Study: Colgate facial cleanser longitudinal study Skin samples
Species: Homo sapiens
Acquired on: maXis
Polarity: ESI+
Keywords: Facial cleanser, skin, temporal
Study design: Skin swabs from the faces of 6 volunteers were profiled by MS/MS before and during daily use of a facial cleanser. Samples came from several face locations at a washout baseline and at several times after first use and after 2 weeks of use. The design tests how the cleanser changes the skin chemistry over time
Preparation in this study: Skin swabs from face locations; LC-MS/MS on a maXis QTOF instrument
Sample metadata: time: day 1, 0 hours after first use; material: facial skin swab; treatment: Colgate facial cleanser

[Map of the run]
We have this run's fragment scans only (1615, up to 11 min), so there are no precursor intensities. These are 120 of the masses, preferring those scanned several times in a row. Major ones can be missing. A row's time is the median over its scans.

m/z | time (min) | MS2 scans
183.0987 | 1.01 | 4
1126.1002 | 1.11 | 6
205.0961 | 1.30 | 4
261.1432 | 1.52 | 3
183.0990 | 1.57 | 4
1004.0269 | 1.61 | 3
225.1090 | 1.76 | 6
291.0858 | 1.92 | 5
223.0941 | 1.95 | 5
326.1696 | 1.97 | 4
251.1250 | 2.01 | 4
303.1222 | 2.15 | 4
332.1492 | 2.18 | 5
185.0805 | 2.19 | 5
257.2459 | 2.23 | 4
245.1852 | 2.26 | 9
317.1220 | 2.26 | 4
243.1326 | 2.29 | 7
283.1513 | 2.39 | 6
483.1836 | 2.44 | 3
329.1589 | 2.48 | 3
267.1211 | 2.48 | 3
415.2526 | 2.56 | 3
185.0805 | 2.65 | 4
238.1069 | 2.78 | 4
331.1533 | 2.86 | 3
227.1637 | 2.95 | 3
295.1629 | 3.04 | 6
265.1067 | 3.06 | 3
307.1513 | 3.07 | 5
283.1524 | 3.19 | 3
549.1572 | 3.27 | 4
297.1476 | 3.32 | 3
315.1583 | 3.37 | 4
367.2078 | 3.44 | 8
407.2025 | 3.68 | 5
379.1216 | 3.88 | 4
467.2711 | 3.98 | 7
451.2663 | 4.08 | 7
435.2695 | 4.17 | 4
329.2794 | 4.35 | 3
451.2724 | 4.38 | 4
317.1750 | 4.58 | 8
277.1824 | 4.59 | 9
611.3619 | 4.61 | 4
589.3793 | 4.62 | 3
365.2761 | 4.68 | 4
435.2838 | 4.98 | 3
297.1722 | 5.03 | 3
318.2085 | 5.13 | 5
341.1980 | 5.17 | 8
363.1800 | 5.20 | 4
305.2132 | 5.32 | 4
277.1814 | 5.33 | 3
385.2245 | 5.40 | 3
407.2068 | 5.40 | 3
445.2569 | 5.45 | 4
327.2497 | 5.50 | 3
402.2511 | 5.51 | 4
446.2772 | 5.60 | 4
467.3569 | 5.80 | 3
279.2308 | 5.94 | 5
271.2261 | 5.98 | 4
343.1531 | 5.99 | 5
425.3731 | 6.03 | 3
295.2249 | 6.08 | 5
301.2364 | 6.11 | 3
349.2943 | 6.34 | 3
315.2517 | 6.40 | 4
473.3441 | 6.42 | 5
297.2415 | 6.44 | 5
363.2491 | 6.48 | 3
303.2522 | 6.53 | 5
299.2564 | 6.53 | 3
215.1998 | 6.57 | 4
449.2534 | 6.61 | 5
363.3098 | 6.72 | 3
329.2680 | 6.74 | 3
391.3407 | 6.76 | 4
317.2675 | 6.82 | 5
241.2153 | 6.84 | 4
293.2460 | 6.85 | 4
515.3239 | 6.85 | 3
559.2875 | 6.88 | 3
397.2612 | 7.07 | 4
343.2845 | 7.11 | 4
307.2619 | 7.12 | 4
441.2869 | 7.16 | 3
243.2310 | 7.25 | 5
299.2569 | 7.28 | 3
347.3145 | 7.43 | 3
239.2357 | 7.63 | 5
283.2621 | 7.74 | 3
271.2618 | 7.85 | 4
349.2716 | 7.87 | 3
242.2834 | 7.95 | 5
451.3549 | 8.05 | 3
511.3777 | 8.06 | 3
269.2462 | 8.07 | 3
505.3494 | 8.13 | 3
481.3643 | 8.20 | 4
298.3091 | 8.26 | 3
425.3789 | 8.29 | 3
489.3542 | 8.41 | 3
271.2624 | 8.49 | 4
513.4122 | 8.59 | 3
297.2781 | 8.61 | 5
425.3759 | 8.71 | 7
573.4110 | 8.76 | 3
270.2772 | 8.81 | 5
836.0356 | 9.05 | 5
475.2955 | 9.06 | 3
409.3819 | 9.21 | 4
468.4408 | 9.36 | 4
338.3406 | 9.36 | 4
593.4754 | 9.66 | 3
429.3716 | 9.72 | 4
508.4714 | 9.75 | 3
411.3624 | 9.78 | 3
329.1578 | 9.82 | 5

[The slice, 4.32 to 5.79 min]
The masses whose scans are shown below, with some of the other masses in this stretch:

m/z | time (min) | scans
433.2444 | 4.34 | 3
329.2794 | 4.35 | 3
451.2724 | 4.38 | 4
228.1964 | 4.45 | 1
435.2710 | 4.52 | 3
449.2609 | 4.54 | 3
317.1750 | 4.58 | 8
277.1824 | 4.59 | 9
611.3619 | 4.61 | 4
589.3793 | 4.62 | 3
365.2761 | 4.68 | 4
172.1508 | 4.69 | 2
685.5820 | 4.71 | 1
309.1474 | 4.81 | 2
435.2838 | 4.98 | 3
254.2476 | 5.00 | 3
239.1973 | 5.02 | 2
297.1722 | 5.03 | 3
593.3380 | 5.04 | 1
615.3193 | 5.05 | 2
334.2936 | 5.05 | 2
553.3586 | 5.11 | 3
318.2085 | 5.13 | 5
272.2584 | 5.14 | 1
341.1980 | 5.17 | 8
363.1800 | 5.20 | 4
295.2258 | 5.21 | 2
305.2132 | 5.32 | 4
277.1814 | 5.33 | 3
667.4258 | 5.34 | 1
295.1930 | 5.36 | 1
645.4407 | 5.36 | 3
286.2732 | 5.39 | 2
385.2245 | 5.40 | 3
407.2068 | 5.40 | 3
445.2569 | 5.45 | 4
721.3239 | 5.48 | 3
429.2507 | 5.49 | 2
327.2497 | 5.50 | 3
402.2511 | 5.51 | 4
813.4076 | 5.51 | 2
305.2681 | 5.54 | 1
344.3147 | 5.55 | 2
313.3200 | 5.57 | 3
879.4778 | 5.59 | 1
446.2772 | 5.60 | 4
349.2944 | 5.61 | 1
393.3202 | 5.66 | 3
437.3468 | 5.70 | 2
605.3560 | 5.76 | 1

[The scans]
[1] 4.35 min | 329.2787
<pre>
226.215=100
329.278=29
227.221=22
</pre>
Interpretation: Ion formula C18H37N2O3+; adduct and structure open.
Candidates, with the chance of each:
  carboxymethyl-[2-(dodecanoylamino)ethyl]-dimethylazanium, CCCCCCCCCCCC(=O)NCC[N+](C)(C)CC(=O)[O-] as [M+H]+, p=0.25
  carboxymethyl-dimethyl-[3-(undecanoylamino)propyl]azanium, CCCCCCCCCCC(=O)NCCC[N+](C)(C)CC(=O)O as [M]+, p=0.08
  none of these, p=0.67
Peak formulas, by exact mass:
  226.215 C14H28NO+ loss of C4H9NO2
  329.278 C18H37N2O3+ precursor

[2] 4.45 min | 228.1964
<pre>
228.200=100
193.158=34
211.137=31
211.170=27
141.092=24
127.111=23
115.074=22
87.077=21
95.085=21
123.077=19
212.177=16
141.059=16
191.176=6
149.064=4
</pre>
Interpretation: Losses from the precursor: NH3 to 211.170, H2O + NH3 to 193.158.

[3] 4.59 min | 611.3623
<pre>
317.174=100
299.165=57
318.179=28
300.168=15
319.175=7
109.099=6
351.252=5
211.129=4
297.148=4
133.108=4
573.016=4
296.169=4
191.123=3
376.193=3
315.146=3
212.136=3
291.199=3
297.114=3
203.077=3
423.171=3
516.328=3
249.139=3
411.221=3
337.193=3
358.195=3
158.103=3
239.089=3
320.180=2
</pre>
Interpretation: Ion formula C29H55O13+; adduct and structure open. A better scan would help confirm this.
Peak formulas, by exact mass:
  297.148 C19H21O3+
  299.165 C19H23O3+
  317.174 C19H25O4+
  319.175 C15H27O7+

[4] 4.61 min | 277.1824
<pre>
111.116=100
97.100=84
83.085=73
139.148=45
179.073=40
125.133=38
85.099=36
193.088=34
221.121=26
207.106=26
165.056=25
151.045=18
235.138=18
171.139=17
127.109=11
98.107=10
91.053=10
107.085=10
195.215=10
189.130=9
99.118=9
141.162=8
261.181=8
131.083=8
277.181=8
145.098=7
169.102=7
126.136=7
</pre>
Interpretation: Tentative composition C14H29O3S+.
Peak formulas, by exact mass:
  83.085 C6H11+ loss of C8H18O3S
  97.100 C7H13+ loss of C7H16O3S
  107.085 C8H11+
  111.116 C8H15+ loss of C6H14O3S
  125.133 C9H17+ loss of C5H12O3S
  139.148 C10H19+ loss of C4H10O3S
  141.162 C10H21+ loss of C4H8O3S
  179.073 C7H15O3S+ loss of C7H14
  189.130 C10H21OS+ loss of C4H8O2
  193.088 C8H17O3S+ loss of C6H12
  207.106 C9H19O3S+ loss of C5H10
  221.121 C10H21O3S+ loss of C4H8
  277.181 C14H29O3S+ precursor

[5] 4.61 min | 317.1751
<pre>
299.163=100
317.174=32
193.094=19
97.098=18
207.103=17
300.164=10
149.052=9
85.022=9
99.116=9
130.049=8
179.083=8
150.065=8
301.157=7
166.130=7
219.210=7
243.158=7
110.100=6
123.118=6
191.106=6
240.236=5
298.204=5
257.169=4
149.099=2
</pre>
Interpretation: Ion formula C19H25O4+; adduct and structure open. A better scan would help confirm this.
Peak formulas, by exact mass:
  99.116 C7H15+
  123.118 C9H15+ loss of C10H10O4
  191.106 C12H15O2+ loss of C7H10O2
  299.163 C19H23O3+ loss of H2O
  317.174 C19H25O4+ precursor

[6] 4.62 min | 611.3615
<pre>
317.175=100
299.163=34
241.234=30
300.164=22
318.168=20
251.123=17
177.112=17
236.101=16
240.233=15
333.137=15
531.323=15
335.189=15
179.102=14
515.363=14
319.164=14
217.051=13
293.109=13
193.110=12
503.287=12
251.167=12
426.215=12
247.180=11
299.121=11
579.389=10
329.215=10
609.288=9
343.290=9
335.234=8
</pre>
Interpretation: Ion formula C29H55O13+; adduct and structure open. A better scan would help confirm this. Some main peaks are unassigned, so the spectrum may be mixed.

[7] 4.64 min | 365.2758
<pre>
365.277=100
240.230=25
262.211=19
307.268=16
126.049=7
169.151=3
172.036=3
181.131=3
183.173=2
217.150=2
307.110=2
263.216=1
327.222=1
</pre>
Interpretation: Tentative composition C19H38N2NaO3+. A better scan would help confirm this.

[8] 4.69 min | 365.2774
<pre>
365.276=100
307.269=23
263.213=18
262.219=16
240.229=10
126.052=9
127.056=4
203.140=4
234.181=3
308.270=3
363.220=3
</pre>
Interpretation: Ion formula C19H38N2NaO3+; adduct and structure open. A better scan would help confirm this.

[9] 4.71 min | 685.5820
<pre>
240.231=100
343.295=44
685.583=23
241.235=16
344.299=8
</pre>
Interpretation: Ion formula C38H77N4O6+; adduct and structure open.
Peak formulas, by exact mass:
  240.231 C15H30NO+
  343.295 C19H39N2O3+
  685.583 C38H77N4O6+ precursor

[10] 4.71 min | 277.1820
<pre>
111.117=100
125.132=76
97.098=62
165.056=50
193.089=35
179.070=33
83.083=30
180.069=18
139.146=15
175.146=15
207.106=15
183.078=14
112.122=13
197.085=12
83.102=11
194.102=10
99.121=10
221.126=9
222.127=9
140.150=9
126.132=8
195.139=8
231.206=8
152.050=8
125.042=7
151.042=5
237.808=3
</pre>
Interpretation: Tentative composition C14H29O3S+. A better scan would help confirm this.

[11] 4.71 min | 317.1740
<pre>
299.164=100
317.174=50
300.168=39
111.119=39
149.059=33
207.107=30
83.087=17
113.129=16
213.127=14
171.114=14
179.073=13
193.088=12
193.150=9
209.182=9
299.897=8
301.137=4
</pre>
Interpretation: Tentative composition C14H30NaO4S+. This ion alone may not settle the call.

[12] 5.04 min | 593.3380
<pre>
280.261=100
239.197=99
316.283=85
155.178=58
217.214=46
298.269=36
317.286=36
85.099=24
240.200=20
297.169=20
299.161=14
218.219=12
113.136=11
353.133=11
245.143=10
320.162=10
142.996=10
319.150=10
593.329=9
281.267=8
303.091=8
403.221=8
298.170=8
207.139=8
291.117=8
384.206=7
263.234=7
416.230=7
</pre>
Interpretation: Tentative composition C26H57O10S2+. This ion alone may not settle the call. Some main peaks are unassigned, so the spectrum may be mixed.

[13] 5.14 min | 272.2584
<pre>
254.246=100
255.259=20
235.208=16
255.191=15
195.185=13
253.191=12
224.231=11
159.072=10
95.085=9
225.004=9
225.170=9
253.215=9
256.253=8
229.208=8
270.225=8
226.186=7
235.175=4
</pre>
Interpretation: Ion formula C16H34NO2+; adduct and structure open.
Candidates for C16H33NO2 [M+H]+, with the chance of each:
  3-dehydrohexadecasphinganine, CCCCCCCCCCCCCC(=O)C(N)CO, p=0.14
  none of these, p=0.86
Peak formulas, by exact mass:
  95.085 C7H11+
  254.246 C16H32NO+ loss of H2O

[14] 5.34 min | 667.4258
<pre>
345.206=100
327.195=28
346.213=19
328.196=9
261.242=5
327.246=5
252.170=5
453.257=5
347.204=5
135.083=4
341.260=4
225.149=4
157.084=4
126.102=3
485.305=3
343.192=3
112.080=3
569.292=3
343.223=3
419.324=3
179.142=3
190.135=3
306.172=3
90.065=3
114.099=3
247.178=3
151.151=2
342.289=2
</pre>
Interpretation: Ion formula C32H68NaO8S2+; adduct and structure open. This ion alone may not settle the call.
Peak formulas, by exact mass:
  135.083 C6H15OS+
  225.149 C13H21O3+
  261.242 C15H33O3+

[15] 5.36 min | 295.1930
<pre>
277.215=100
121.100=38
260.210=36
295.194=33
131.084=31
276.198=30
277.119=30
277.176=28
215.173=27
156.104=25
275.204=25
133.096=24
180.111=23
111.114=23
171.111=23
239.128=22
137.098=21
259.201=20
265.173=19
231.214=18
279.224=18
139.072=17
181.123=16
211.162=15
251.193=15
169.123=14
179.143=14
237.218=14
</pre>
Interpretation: Tentative composition C14H31O4S+. This ion alone may not settle the call. Some main peaks are unassigned, so the spectrum may be mixed.

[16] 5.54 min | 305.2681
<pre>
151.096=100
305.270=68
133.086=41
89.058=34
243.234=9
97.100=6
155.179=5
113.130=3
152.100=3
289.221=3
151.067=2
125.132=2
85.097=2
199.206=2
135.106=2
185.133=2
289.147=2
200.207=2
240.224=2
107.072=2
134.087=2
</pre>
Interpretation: Ion C17H37O4+, likely [M+H]+ of C17H36O4; structure open. Class: Organooxygen compounds.
Candidates for C17H36O4 [M+H]+, with the chance of each:
  2-[2-(2-undecoxyethoxy)ethoxy]ethanol, CCCCCCCCCCCOCCOCCOCCO, p=0.59
  none of these, p=0.41
Peak formulas, by exact mass:
  151.096 C6H15O4+ loss of C11H22
  155.179 C11H23+ loss of C6H14O4
  305.270 C17H37O4+ precursor

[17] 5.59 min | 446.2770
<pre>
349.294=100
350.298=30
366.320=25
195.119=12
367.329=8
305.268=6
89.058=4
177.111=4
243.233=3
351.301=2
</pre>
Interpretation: [M+NH4]+ of C19H40O8S; a weak lead is CCCCCCCCCCCOCCOCCOCCOCCOS(=O)(=O)O or something close to it. Class: Organic sulfuric acids and derivatives.
Peak formulas, by exact mass:
  89.058 C4H9O2+
  195.119 C12H19S+
  305.268 C17H37O4+ loss of C2H7NO4S
  349.294 C19H41O5+ loss of H3NO3S

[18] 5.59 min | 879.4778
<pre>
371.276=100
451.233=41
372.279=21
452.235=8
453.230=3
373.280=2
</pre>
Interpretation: Appears at about the same time as scan 17, and the two masses fit one molecule, C19H40O8S, as [M+NH4]+ there and [2M+Na]+ here. So this ion is probably C38H80NaO16S2+.

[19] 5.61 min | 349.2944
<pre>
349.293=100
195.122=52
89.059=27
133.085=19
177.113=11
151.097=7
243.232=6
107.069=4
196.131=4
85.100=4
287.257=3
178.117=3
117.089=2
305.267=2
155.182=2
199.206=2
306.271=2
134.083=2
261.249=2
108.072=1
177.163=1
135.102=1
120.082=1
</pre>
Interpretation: Ion C19H41O5+, likely [M+H]+ of C19H40O5; structure open.
Candidates for C19H40O5 [M+H]+, with the chance of each:
  2-[2-[2-(2-undecoxyethoxy)ethoxy]ethoxy]ethanol, CCCCCCCCCCCOCCOCCOCCOCCO, p=0.07
  2-[2-[2-(2-undecan-2-yloxyethoxy)ethoxy]ethoxy]ethanol, CCCCCCCCCC(C)OCCOCCOCCOCCO, p=0.06
  none of these, p=0.87
Peak formulas, by exact mass:
  85.100 C6H13+
  107.069 C4H11O3+
  151.097 C6H15O4+ loss of C13H26O
  195.122 C8H19O5+ loss of C11H22
  243.232 C15H31O2+ loss of C4H10O3
  287.257 C17H35O3+ loss of C2H6O2
  349.293 C19H41O5+ precursor

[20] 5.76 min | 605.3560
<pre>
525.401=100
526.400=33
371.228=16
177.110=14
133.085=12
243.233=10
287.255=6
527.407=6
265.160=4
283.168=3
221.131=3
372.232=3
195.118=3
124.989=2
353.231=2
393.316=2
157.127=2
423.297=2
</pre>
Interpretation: Ion C27H57O12S+, likely [M+H]+ of C27H56O12S; structure open. Class: Organic sulfuric acids and derivatives.
Candidates for C27H56O12S [M+H]+, with the chance of each:
  CCCCCCCCCCCOCCOCCOCCOCCOCCOCCOCCOCCOS(=O)(=O)O (in silico), p=0.22
  none of these, p=0.78
Peak formulas, by exact mass:
  133.085 C6H13O3+
  177.110 C8H17O4+
  243.233 C15H31O2+
  371.228 C16H35O9+
  525.401 C27H57O9+ loss of SO3

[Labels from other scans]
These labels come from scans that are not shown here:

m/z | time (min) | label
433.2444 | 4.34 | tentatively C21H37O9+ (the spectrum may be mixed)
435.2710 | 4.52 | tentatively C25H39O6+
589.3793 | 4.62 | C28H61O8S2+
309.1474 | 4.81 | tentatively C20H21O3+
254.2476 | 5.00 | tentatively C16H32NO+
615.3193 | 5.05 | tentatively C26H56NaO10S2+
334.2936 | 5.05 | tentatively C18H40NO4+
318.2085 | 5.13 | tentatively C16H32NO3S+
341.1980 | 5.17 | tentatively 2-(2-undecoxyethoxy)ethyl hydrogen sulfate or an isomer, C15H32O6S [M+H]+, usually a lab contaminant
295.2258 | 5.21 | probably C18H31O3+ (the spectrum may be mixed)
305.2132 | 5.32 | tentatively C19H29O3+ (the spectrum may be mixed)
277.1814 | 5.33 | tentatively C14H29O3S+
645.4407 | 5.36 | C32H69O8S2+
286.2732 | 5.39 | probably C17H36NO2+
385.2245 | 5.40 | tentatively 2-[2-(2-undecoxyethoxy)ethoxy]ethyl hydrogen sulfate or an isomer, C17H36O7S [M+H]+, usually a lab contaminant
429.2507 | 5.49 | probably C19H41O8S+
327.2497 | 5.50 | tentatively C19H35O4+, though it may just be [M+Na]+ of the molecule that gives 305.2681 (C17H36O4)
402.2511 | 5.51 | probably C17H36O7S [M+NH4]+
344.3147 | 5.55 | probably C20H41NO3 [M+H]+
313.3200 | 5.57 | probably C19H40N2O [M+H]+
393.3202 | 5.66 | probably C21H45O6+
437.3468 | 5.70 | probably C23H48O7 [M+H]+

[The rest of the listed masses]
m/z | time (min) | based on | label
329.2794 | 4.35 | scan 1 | C18H37N2O3+
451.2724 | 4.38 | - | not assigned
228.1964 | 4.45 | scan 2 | not assigned
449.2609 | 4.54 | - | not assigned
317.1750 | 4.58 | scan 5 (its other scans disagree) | probably C19H25O4+
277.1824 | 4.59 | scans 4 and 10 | tentatively C14H29O3S+
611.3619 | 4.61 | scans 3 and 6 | probably C29H55O13+
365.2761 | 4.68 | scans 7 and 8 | tentatively C19H38N2NaO3+
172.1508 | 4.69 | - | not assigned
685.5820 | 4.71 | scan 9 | C38H77N4O6+
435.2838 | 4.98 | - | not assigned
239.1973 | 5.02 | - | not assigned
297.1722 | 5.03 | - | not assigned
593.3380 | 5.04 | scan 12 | tentatively C26H57O10S2+ (the spectrum may be mixed)
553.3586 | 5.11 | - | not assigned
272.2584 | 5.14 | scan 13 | C16H34NO2+
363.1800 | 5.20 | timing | probably [M+Na]+ of the molecule that gives 341.1980 (tentatively 2-(2-undecoxyethoxy)ethyl hydrogen sulfate or an isomer), usually a lab contaminant
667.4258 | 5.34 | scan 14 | probably C32H68NaO8S2+
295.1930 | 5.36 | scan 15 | tentatively C14H31O4S+ (the spectrum may be mixed)
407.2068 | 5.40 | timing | probably [M+Na]+ of the molecule that gives 385.2245 (C17H36O7S), usually a lab contaminant
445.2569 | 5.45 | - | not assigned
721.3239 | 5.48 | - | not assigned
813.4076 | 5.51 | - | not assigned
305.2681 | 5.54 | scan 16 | probably C17H36O4 [M+H]+
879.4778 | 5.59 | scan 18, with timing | probably [2M+Na]+ of the molecule that gives 446.2772 (tentatively CCCCCCCCCCCOCCOCCOCCOCCOS(=O)(=O)O or an isomer), usually a lab contaminant
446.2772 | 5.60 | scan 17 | tentatively CCCCCCCCCCCOCCOCCOCCOCCOS(=O)(=O)O or an isomer, C19H40O8S [M+NH4]+, usually a lab contaminant
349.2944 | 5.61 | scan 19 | probably C19H40O5 [M+H]+
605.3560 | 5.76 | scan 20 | probably C27H56O12S [M+H]+

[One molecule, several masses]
- At 5.17 min, 2 masses probably come from one molecule, tentatively 2-(2-undecoxyethoxy)ethyl hydrogen sulfate or an isomer (C15H32O6S), usually a lab contaminant: 341.1980 [M+H]+ and 363.1800 [M+Na]+.
- At 5.40 min, 2 masses probably come from one molecule, tentatively 2-[2-(2-undecoxyethoxy)ethoxy]ethyl hydrogen sulfate or an isomer (C17H36O7S), usually a lab contaminant: 385.2245 [M+H]+ and 407.2068 [M+Na]+.
- At 5.60 min, 2 masses probably come from one molecule, tentatively CCCCCCCCCCCOCCOCCOCCOCCOS(=O)(=O)O or an isomer (C19H40O8S), usually a lab contaminant: 446.2772 [M+NH4]+ and 879.4778 [2M+Na]+.